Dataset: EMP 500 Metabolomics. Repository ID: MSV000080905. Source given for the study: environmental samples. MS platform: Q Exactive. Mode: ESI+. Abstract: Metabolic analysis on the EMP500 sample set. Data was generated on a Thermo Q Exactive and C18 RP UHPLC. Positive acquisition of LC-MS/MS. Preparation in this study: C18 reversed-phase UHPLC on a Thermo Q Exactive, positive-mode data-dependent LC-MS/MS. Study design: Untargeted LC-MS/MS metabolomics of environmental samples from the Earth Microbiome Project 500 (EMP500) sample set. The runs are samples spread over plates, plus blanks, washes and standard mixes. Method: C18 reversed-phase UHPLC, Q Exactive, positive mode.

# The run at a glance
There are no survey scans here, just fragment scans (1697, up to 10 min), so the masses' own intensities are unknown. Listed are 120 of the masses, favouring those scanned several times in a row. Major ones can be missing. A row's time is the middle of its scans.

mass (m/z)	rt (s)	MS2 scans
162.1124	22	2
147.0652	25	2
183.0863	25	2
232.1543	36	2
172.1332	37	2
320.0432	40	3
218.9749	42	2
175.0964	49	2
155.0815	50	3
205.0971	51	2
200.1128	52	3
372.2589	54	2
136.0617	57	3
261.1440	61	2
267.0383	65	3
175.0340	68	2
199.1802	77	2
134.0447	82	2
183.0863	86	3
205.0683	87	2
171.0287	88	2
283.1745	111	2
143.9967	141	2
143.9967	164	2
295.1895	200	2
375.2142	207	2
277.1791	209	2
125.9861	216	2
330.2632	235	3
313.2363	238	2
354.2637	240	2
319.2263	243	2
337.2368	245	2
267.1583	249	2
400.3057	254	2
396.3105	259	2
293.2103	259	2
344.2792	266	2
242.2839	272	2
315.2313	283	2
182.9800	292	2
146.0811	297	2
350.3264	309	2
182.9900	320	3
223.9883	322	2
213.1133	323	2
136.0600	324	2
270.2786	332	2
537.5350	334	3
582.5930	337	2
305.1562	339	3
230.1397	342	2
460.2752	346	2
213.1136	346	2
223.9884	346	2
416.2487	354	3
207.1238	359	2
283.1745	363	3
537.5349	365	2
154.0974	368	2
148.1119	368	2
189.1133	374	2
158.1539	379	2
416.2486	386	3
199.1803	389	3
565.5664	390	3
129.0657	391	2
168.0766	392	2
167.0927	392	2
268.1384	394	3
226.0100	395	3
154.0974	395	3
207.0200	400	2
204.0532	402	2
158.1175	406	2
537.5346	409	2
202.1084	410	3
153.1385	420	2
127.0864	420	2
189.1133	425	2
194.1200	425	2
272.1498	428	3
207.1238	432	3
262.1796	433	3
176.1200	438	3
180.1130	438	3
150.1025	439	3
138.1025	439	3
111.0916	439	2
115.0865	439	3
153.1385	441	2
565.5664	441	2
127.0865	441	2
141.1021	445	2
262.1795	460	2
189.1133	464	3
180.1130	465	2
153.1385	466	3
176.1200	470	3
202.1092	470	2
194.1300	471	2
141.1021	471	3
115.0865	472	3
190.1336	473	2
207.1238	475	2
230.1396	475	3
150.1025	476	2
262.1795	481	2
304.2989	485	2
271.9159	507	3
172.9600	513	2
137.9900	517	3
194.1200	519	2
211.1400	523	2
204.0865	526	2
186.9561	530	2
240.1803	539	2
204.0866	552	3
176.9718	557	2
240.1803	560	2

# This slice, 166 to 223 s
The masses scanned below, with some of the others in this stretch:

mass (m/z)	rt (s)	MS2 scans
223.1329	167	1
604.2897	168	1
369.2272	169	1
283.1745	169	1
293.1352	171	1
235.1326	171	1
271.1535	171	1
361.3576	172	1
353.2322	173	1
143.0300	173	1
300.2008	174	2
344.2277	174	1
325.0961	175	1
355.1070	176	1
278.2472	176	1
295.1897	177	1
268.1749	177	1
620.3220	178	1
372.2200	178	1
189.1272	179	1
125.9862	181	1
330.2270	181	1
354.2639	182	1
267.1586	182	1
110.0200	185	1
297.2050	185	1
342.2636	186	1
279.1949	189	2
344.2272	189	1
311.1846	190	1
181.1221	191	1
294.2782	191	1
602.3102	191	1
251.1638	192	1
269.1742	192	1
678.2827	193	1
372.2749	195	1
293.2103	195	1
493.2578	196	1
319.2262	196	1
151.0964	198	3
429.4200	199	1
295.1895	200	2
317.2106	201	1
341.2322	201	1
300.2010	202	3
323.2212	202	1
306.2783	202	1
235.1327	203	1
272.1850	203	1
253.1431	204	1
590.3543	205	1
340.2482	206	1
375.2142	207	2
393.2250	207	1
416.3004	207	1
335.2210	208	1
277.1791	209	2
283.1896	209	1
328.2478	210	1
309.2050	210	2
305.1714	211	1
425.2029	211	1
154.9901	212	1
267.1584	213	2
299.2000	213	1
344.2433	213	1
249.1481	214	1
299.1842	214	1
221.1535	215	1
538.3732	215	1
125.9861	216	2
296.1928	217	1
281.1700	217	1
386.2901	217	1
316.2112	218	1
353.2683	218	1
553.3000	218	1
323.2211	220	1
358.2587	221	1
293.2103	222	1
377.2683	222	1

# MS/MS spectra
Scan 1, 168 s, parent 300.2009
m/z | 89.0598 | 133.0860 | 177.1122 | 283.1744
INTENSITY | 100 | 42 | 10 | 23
C12H26O7, seen as [M+NH4]+; assigned to Hexaethylene glycol, OCCOCCOCCOCCOCCOCCO.
Annotated peaks:
  89.0598: C4H9O2+
  133.0860: C6H13O3+
  283.1744: C12H27O7+ loss of NH3
Ranked candidates for C12H26O7 [M+NH4]+:
  Hexaethylene glycol, OCCOCCOCCOCCOCCOCCO, p=94%
  none of these, p=6%

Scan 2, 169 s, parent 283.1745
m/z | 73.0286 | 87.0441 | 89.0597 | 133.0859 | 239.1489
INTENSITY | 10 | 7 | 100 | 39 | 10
Level 2: Hexaethylene glycol | C12H26O7 | [M+H]+ | OCCOCCOCCOCCOCCOCCO.
Annotated peaks:
  87.0441: C4H7O2+
  89.0597: C4H9O2+
  133.0859: C6H13O3+
  239.1489: C10H23O6+ loss of C2H4O

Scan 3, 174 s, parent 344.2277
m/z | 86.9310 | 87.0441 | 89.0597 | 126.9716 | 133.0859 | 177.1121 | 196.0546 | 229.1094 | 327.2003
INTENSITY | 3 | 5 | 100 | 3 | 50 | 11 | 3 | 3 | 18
C14H30O8, seen as [M+NH4]+; assigned to heptaethylene glycol, OCCOCCOCCOCCOCCOCCOCCO. Likely class: Organooxygen compounds.
Annotated peaks:
  87.0441: C4H7O2+
  89.0597: C4H9O2+
  133.0859: C6H13O3+
  177.1121: C8H17O4+
  327.2003: C14H31O8+ loss of NH3
Ranked candidates for C14H30O8 [M+NH4]+:
  heptaethylene glycol, OCCOCCOCCOCCOCCOCCOCCO, p=95%
  none of these, p=5%

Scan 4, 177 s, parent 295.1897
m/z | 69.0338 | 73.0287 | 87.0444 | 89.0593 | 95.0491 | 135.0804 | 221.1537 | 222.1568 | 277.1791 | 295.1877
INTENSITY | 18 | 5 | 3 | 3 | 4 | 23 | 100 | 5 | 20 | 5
Likely formula C17H26O4 ([M+H]+, ion C17H27O4+).
Annotated peaks:
  69.0338: C4H5O+
  73.0287: C3H5O2+
  95.0491: C6H7O+
  135.0804: C9H11O+
  221.1537: C14H21O2+ loss of C3H6O2
  277.1791: C17H25O3+ loss of H2O
  295.1877: precursor

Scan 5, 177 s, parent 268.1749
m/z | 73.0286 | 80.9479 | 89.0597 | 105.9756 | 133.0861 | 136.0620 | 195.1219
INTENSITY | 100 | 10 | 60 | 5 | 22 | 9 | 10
Likely formula C11H22O6 ([M+NH4]+, ion C11H26NO6+).
Annotated peaks:
  73.0286: C3H5O2+
  89.0597: C4H9O2+
  133.0861: C6H13O3+
  195.1219: C8H19O5+ loss of C3H7NO
Ranked candidates for C11H22O6 [M+NH4]+:
  CCOCCOCCOCCOCCOC=O (in silico), p=10%
  3-[2-[2-[2-(2-hydroxyethoxy)ethoxy]ethoxy]ethoxy]propanal, O=CCCOCCOCCOCCOCCO, p=9%
  2-[2-[2-[2-(oxiran-2-ylmethoxy)ethoxy]ethoxy]ethoxy]ethanol, OCCOCCOCCOCCOCC1CO1, p=4%
  none of these, p=77%

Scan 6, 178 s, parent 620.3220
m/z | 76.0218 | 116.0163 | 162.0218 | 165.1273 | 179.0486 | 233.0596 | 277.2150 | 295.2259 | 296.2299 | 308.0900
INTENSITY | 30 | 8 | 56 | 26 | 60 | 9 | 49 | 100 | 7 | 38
Likely formula C28H49N3O10S ([M+H]+, ion C28H50N3O10S+).
Annotated peaks:
  76.0218: C2H6NS+
  116.0163: C4H6NOS+
  162.0218: C5H8NO3S+
  165.1273: C11H17O+
  295.2259: C18H31O3+
Ranked candidates for C28H49N3O10S [M+H]+:
  CCCCCC(O)C(CC(=O)CCCCCCCCC(=O)O)SCC(NC(=O)CCC(N)C(=O)O)C(=O)NCC(=O)O (in silico), p=15%
  CCCCCC(O)C=CC(O)C(CCCCCCCC(=O)O)SCC(NC(=O)CCC(N)C(=O)O)C(=O)NCC(=O)O (in silico), p=3%
  CCCCCCC(=O)CC(SCC(NC(=O)CCC(N)C(=O)O)C(=O)NCC(=O)O)C(O)CCCCCCCC(=O)O (in silico), p=3%
  none of these, p=79%

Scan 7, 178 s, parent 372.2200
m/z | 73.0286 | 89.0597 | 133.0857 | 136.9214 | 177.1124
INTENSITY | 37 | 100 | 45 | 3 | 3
Likely formula C15H30O9 ([M+NH4]+, ion C15H34NO9+). Likely class: Carboxylic acids and derivatives.
Annotated peaks:
  73.0286: C3H5O2+
  89.0597: C4H9O2+
  133.0857: C6H13O3+
Ranked candidates for C15H30O9 [M+NH4]+:
  O=COCCOCCOCCOCCOCCOCCOCCO (in silico), p=22%
  O=C(O)CCOCCOCCOCCOCCOCCOCCO, p=5%
  none of these, p=73%

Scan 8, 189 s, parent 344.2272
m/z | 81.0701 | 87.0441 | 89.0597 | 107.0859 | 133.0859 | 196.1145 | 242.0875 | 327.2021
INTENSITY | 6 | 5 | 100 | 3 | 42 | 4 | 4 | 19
C14H30O8, seen as [M+NH4]+; assigned to heptaethylene glycol, OCCOCCOCCOCCOCCOCCOCCO. Likely class: Organooxygen compounds.
Annotated peaks:
  81.0701: C6H9+
  87.0441: C4H7O2+
  89.0597: C4H9O2+
  133.0859: C6H13O3+
  327.2021: C14H31O8+ loss of NH3
Ranked candidates for C14H30O8 [M+NH4]+:
  heptaethylene glycol, OCCOCCOCCOCCOCCOCCOCCO, p=94%
  none of these, p=6%

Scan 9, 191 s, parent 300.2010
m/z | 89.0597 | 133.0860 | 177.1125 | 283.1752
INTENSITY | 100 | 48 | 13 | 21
C12H26O7, seen as [M+NH4]+; assigned to Hexaethylene glycol, OCCOCCOCCOCCOCCOCCO.
Annotated peaks:
  89.0597: C4H9O2+
  133.0860: C6H13O3+
  283.1752: C12H27O7+ loss of NH3
Ranked candidates for C12H26O7 [M+NH4]+:
  Hexaethylene glycol, OCCOCCOCCOCCOCCOCCO, p=93%
  none of these, p=7%

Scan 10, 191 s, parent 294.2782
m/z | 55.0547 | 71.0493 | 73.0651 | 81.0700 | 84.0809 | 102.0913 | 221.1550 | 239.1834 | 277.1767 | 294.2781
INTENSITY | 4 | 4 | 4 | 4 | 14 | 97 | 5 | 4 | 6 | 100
Tentative composition C19H36NO+.
Annotated peaks:
  55.0547: C4H7+
  71.0493: C4H7O+
  73.0651: C4H9O+
  84.0809: C5H10N+
  102.0913: C5H12NO+
  294.2781: precursor
Ranked candidates for C19H35NO [M+H]+:
  hydroxy perhexiline, OC1CCC(C(CC2CCCCN2)C2CCCCC2)CC1, p=24%
  CC(C)=CCCC(C)=CCN(C(=O)C(C)(C)C)C(C)(C)C, p=7%
  none of these, p=69%

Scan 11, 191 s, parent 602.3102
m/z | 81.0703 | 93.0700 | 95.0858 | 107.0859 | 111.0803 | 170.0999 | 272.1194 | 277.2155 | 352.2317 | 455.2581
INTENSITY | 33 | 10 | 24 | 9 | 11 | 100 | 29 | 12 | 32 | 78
By mass alone: 107.0859 C8H11+, 95.0858 C7H11+, 93.0700 C7H9+, 81.0703 C6H9+.

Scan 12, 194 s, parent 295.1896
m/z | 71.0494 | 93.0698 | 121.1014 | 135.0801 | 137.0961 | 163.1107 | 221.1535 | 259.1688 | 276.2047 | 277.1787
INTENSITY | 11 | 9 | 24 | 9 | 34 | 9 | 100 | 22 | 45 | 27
Likely formula C17H26O4 ([M+H]+, ion C17H27O4+).
Annotated peaks:
  71.0494: C4H7O+
  93.0698: C7H9+
  121.1014: C9H13+
  135.0801: C9H11O+
  137.0961: C9H13O+
  221.1535: C14H21O2+ loss of C3H6O2
  259.1688: C17H23O2+ loss of 2 H2O
  277.1787: C17H25O3+ loss of H2O
Ranked candidates:
  Methynolide, CCC1OC(=O)C(C)C(O)C(C)CC(C)C(=O)C=CC1(C)O as [M+H-H2O]+, p=7%
  CCC1OC(=O)C(C)C(O)C(C)CC(C)C(=O)C#CC1C as [M+H]+, p=6%
  none of these, p=87%

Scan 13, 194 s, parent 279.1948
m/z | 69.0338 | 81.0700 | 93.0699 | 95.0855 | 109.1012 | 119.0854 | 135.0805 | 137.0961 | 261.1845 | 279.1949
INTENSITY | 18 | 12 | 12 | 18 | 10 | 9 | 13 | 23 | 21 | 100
The ion is C17H27O3+.
Annotated peaks:
  69.0338: C4H5O+
  81.0700: C6H9+
  93.0699: C7H9+
  95.0855: C7H11+
  109.1012: C8H13+
  119.0854: C9H11+
  135.0805: C9H11O+
  137.0961: C9H13O+
  261.1845: C17H25O2+ loss of H2O
  279.1949: precursor

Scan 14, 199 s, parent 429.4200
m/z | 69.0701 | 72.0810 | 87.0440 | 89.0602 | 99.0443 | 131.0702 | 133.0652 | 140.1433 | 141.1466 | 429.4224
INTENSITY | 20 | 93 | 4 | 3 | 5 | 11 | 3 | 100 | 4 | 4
Likely CC(C)=CCNCCCCN(CC=C(C)C)CC1C(C)=CCC2C(C)(C)CCCC12C (C29H52N2, [M+H]+).
Annotated peaks:
  69.0701: C5H9+
  72.0810: C4H10N+
  140.1433: C9H18N+
  429.4224: precursor
Ranked candidates for C29H52N2 [M+H]+:
  CC(C)=CCNCCCCN(CC=C(C)C)CC1C(C)=CCC2C(C)(C)CCCC12C, p=71%
  none of these, p=29%

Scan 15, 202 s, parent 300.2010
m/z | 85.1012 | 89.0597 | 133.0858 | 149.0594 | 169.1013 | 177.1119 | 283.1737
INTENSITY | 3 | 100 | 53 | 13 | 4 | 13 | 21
C12H26O7, seen as [M+NH4]+; assigned to Hexaethylene glycol, OCCOCCOCCOCCOCCOCCO. Likely class: Organooxygen compounds.
Annotated peaks:
  89.0597: C4H9O2+
  133.0858: C6H13O3+
  149.0594: C9H9O2+
  283.1737: C12H27O7+ loss of NH3
Ranked candidates for C12H26O7 [M+NH4]+:
  Hexaethylene glycol, OCCOCCOCCOCCOCCOCCO, p=93%
  none of these, p=7%

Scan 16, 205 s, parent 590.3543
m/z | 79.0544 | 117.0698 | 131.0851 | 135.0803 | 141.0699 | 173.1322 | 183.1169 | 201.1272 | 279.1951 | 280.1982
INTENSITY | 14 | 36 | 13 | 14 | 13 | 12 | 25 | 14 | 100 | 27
Tentative composition C29H52NO11+. A better scan would help confirm this.
Annotated peaks:
  79.0544: C6H7+
  117.0698: C9H9+
  131.0851: C10H11+
  135.0803: C9H11O+
  141.0699: C11H9+
  173.1322: C13H17+
  183.1169: C14H15+
  201.1272: C14H17O+
  279.1951: C17H27O3+

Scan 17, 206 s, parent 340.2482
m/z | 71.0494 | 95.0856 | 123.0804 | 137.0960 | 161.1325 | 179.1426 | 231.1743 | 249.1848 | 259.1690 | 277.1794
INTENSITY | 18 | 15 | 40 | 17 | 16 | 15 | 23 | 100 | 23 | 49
Likely formula C19H30O4 ([M+NH4]+, ion C19H34NO4+).
Annotated peaks:
  71.0494: C4H7O+
  95.0856: C7H11+
  123.0804: C8H11O+
  137.0960: C9H13O+
  161.1325: C12H17+
  179.1426: C12H19O+
  231.1743: C16H23O+
  249.1848: C16H25O2+ loss of C3H9NO2
  259.1690: C17H23O2+
  277.1794: C17H25O3+

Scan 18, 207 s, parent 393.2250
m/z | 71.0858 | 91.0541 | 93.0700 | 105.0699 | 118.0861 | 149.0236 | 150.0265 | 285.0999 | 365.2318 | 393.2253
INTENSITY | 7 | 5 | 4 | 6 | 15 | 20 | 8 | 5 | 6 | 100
Tentative composition C22H33O6+. A better scan would help confirm this.
Annotated peaks:
  71.0858: C5H11+
  91.0541: C7H7+
  93.0700: C7H9+
  105.0699: C8H9+
  149.0236: C8H5O3+
  365.2318: C21H33O5+ loss of CO
  393.2253: precursor

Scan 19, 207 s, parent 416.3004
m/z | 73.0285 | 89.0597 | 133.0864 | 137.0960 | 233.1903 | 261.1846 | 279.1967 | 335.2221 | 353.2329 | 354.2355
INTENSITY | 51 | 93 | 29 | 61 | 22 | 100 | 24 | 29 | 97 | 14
Tentative composition C22H42NO6+. A better scan would help confirm this.
Annotated peaks:
  73.0285: C3H5O2+
  137.0960: C9H13O+
  335.2221: C20H31O4+
  353.2329: C20H33O5+

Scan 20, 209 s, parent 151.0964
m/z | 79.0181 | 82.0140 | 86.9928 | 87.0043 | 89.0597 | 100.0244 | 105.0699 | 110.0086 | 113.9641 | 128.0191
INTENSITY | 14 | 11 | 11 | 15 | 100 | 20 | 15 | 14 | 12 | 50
Likely Triethylene glycol, OCCOCCOCCO (C6H14O4, [M+H]+). Much of the strong signal is not assigned to this ion.

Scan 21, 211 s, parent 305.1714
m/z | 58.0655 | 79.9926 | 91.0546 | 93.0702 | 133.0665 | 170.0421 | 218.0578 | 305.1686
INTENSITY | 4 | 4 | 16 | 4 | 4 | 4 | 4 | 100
By mass alone: 93.0702 C7H9+, 91.0546 C7H7+, 58.0655 C3H8N+.

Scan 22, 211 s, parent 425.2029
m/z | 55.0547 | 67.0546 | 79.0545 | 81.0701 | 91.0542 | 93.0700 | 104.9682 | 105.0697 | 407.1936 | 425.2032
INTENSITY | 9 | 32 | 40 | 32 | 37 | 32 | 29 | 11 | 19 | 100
Formula candidates: C19H29N4O7+ 0.46. Losses from the precursor: H2O to 407.1936. By mass alone: 105.0697 C8H9+, 93.0700 C7H9+, 91.0542 C7H7+, 81.0701 C6H9+, 79.0545 C6H7+, 67.0546 C5H7+, 55.0547 C4H7+.

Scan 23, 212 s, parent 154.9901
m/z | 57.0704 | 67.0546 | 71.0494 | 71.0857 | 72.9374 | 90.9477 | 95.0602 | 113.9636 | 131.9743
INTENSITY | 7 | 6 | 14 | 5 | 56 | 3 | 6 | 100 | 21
Likely inorganic or metal-containing ion.

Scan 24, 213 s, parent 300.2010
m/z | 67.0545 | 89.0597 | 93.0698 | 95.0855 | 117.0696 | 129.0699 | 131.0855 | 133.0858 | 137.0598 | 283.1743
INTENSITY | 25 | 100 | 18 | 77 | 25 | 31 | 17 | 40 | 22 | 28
Likely Hexaethylene glycol, OCCOCCOCCOCCOCCOCCO (C12H26O7, [M+NH4]+). A better scan would help confirm this.
Annotated peaks:
  67.0545: C5H7+
  89.0597: C4H9O2+
  93.0698: C7H9+
  95.0855: C7H11+
  117.0696: C9H9+
  129.0699: C10H9+
  131.0855: C10H11+
  133.0858: C6H13O3+
  137.0598: C8H9O2+
  283.1743: C12H27O7+ loss of NH3
Ranked candidates for C12H26O7 [M+NH4]+:
  Hexaethylene glycol, OCCOCCOCCOCCOCCOCCO, p=80%
  none of these, p=20%

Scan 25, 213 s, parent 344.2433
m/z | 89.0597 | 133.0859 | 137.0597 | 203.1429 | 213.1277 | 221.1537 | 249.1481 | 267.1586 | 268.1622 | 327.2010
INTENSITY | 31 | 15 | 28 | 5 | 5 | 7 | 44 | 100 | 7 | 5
Likely formula C18H30O5 ([M+NH4]+, ion C18H34NO5+). A better scan would help confirm this.
Annotated peaks:
  137.0597: C8H9O2+
  213.1277: C15H17O+
  249.1481: C15H21O3+
  267.1586: C15H23O4+

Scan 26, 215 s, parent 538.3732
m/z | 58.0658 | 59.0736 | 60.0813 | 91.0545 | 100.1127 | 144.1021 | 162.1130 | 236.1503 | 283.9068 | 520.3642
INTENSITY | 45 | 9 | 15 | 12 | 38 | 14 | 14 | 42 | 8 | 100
Formula only (level 4): C30H51NO7, [M+H]+.
Annotated peaks:
  58.0658: C3H8N+
  60.0813: C3H10N+
  91.0545: C7H7+
  100.1127: C6H14N+
  144.1021: C7H14NO2+
  162.1130: C7H16NO3+
  236.1503: C10H22NO5+
  520.3642: C30H50NO6+ loss of H2O

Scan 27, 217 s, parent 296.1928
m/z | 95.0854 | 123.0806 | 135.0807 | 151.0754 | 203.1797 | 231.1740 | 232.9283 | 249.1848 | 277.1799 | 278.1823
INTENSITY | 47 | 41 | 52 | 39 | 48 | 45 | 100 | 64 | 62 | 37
Losses from the precursor: H2O to 278.1823. By mass alone: 95.0854 C7H11+.

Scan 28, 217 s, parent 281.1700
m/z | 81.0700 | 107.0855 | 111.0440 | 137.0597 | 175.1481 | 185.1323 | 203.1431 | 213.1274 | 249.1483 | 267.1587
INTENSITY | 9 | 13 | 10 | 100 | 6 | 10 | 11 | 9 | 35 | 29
Tentative composition C14H26NaO4+. A better scan would help confirm this.
Annotated peaks:
  81.0700: C6H9+
  107.0855: C8H11+
  111.0440: C6H7O2+
  137.0597: C8H9O2+
  175.1481: C13H19+
  185.1323: C14H17+
  203.1431: C14H19O+
Ranked candidates for C14H26O4 [M+Na]+:
  Tetradecanedioic acid, O=C(O)CCCCCCCCCCCCC(=O)O, p=11%
  none of these, p=89%

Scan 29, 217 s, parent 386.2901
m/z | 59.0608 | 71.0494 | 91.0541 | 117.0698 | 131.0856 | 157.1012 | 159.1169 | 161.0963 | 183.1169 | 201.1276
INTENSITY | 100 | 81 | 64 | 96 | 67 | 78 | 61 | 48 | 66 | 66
Tentative composition C21H40NO5+. A better scan would help confirm this.
Annotated peaks:
  71.0494: C4H7O+
  91.0541: C7H7+
  117.0698: C9H9+
  131.0856: C10H11+
  157.1012: C12H13+
  159.1169: C12H15+
  161.0963: C11H13O+
  183.1169: C14H15+
  201.1276: C14H17O+

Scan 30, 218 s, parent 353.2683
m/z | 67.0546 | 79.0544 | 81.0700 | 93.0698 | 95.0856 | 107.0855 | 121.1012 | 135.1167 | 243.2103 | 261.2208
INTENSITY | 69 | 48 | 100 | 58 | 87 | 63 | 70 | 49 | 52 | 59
A weak lead: MG 18:3, C21H36O4, [M+H]+.
Annotated peaks:
  67.0546: C5H7+
  79.0544: C6H7+
  81.0700: C6H9+
  93.0698: C7H9+
  95.0856: C7H11+
  107.0855: C8H11+
  121.1012: C9H13+
  135.1167: C10H15+
  243.2103: C18H27+
  261.2208: C18H29O+ loss of C3H8O3

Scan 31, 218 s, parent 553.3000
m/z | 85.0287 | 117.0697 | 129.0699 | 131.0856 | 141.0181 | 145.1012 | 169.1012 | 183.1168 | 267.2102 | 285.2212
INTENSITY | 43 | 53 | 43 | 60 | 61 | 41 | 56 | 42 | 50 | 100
The ion is C29H45O10+.
Annotated peaks:
  85.0287: C4H5O2+
  117.0697: C9H9+
  129.0699: C10H9+
  131.0856: C10H11+
  141.0181: C6H5O4+
  145.1012: C11H13+
  169.1012: C13H13+
  183.1168: C14H15+
  267.2102: C20H27+
  285.2212: C20H29O+

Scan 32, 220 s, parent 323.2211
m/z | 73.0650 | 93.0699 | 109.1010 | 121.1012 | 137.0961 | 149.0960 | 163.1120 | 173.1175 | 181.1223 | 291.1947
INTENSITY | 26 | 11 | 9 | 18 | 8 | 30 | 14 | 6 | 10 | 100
A weak lead: FA 18:4;O2 methyl ester, C19H30O4, [M+H]+.
Annotated peaks:
  73.0650: C4H9O+
  93.0699: C7H9+
  109.1010: C8H13+
  121.1012: C9H13+
  137.0961: C9H13O+
  149.0960: C10H13O+
  163.1120: C11H15O+
  173.1175: C9H17O3+
  181.1223: C11H17O2+
  291.1947: C18H27O3+ loss of CH4O

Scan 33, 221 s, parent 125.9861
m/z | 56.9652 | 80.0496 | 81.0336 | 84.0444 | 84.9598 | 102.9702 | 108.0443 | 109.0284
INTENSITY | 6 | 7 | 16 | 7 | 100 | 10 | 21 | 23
Likely calcium adduct ion: CaC3H4NO2+.

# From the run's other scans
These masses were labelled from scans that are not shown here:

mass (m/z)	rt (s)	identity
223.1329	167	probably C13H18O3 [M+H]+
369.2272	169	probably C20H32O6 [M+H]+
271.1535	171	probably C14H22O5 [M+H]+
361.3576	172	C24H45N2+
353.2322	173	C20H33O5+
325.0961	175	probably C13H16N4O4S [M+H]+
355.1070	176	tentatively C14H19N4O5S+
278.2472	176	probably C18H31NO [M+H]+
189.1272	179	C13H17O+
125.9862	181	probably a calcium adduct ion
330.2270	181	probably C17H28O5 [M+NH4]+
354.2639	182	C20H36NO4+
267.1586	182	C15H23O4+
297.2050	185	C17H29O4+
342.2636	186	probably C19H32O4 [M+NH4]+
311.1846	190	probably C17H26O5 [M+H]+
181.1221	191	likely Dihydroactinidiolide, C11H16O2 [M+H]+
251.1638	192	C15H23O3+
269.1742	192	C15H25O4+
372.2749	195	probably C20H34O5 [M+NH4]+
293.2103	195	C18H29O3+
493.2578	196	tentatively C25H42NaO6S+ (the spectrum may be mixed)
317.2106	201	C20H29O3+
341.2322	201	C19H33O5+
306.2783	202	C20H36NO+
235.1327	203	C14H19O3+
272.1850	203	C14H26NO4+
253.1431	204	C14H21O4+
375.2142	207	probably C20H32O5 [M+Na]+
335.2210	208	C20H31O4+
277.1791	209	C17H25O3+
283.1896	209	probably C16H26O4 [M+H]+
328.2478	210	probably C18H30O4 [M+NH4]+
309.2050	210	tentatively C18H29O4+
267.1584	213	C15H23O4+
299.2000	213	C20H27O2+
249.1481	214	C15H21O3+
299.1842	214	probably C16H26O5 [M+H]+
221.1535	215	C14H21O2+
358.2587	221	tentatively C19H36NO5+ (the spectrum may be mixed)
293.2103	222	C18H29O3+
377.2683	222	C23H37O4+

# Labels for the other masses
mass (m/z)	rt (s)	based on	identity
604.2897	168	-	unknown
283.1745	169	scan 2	putatively Hexaethylene glycol, C12H26O7 [M+H]+, usually a lab contaminant
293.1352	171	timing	probably [M+Na]+ of the molecule that gives 271.1535 (C14H22O5)
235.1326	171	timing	probably [M+H-2H2O]+ of the molecule that gives 271.1535 (C14H22O5)
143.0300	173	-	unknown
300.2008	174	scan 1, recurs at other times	Hexaethylene glycol, C12H26O7 [M+NH4]+, usually a lab contaminant (perhaps background, or a peak's tail)
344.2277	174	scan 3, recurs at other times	heptaethylene glycol, C14H30O8 [M+NH4]+, usually a lab contaminant (perhaps background, or a peak's tail)
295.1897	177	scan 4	probably C17H26O4 [M+H]+
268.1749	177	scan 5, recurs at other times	probably C11H22O6 [M+NH4]+ (perhaps background, or a peak's tail)
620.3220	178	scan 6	probably C28H49N3O10S [M+H]+
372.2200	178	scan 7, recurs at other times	probably C15H30O9 [M+NH4]+ (perhaps background, or a peak's tail)
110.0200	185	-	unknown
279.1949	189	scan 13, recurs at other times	C17H27O3+ (perhaps background, or a peak's tail)
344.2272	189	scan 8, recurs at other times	heptaethylene glycol, C14H30O8 [M+NH4]+, usually a lab contaminant (perhaps background, or a peak's tail)
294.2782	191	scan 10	tentatively C19H36NO+
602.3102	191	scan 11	unknown
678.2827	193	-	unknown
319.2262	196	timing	probably [M+H-2H2O]+ of the molecule that gives 372.2749 (C20H34O5)
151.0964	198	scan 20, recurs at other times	likely Triethylene glycol, C6H14O4 [M+H]+ (the spectrum may be mixed), usually a lab contaminant (perhaps background, or a peak's tail)
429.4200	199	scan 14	likely CC(C)=CCNCCCCN(CC=C(C)C)CC1C(C)=CCC2C(C)(C)CCCC12C, C29H52N2 [M+H]+
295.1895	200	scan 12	probably C17H26O4 [M+H]+
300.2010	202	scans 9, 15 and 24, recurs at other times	Hexaethylene glycol, C12H26O7 [M+NH4]+, usually a lab contaminant (perhaps background, or a peak's tail)
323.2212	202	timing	probably [M+H]+ of the molecule that gives 340.2482 (C19H30O4)
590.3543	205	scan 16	tentatively C29H52NO11+
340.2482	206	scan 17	probably C19H30O4 [M+NH4]+
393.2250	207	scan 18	tentatively C22H33O6+
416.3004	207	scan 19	tentatively C22H42NO6+
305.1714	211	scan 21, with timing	probably [M+Na]+ of the molecule that gives 283.1896 (C16H26O4)
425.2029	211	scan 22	unknown
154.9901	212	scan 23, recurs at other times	probably an inorganic or metal-containing ion (perhaps background, or a peak's tail)
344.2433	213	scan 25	probably C18H30O5 [M+NH4]+
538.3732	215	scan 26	probably C30H51NO7 [M+H]+
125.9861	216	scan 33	probably a calcium adduct ion
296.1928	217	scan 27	unknown
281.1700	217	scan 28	tentatively C14H26NaO4+
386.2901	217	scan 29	tentatively C21H40NO5+
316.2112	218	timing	probably [M+NH4]+ of the molecule that gives 299.1842 (C16H26O5)
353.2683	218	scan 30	tentatively MG 18:3, C21H36O4 [M+H]+
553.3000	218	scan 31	C29H45O10+
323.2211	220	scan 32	tentatively FA 18:4;O2 methyl ester, C19H30O4 [M+H]+

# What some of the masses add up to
- At 171 s, 3 masses probably come from one molecule, C14H22O5: 271.1535 [M+H]+, 293.1352 [M+Na]+ and 235.1326 [M+H-2H2O]+.
- At 195 s, 2 masses probably come from one molecule, C20H34O5: 372.2749 [M+NH4]+ and 319.2262 [M+H-2H2O]+.
- At 206 s, 2 masses probably come from one molecule, C19H30O4: 340.2482 [M+NH4]+ and 323.2212 [M+H]+.
- At 209 s, 2 masses probably come from one molecule, C16H26O4: 283.1896 [M+H]+ and 305.1714 [M+Na]+.
- At 214 s, 2 masses probably come from one molecule, C16H26O5: 299.1842 [M+H]+ and 316.2112 [M+NH4]+.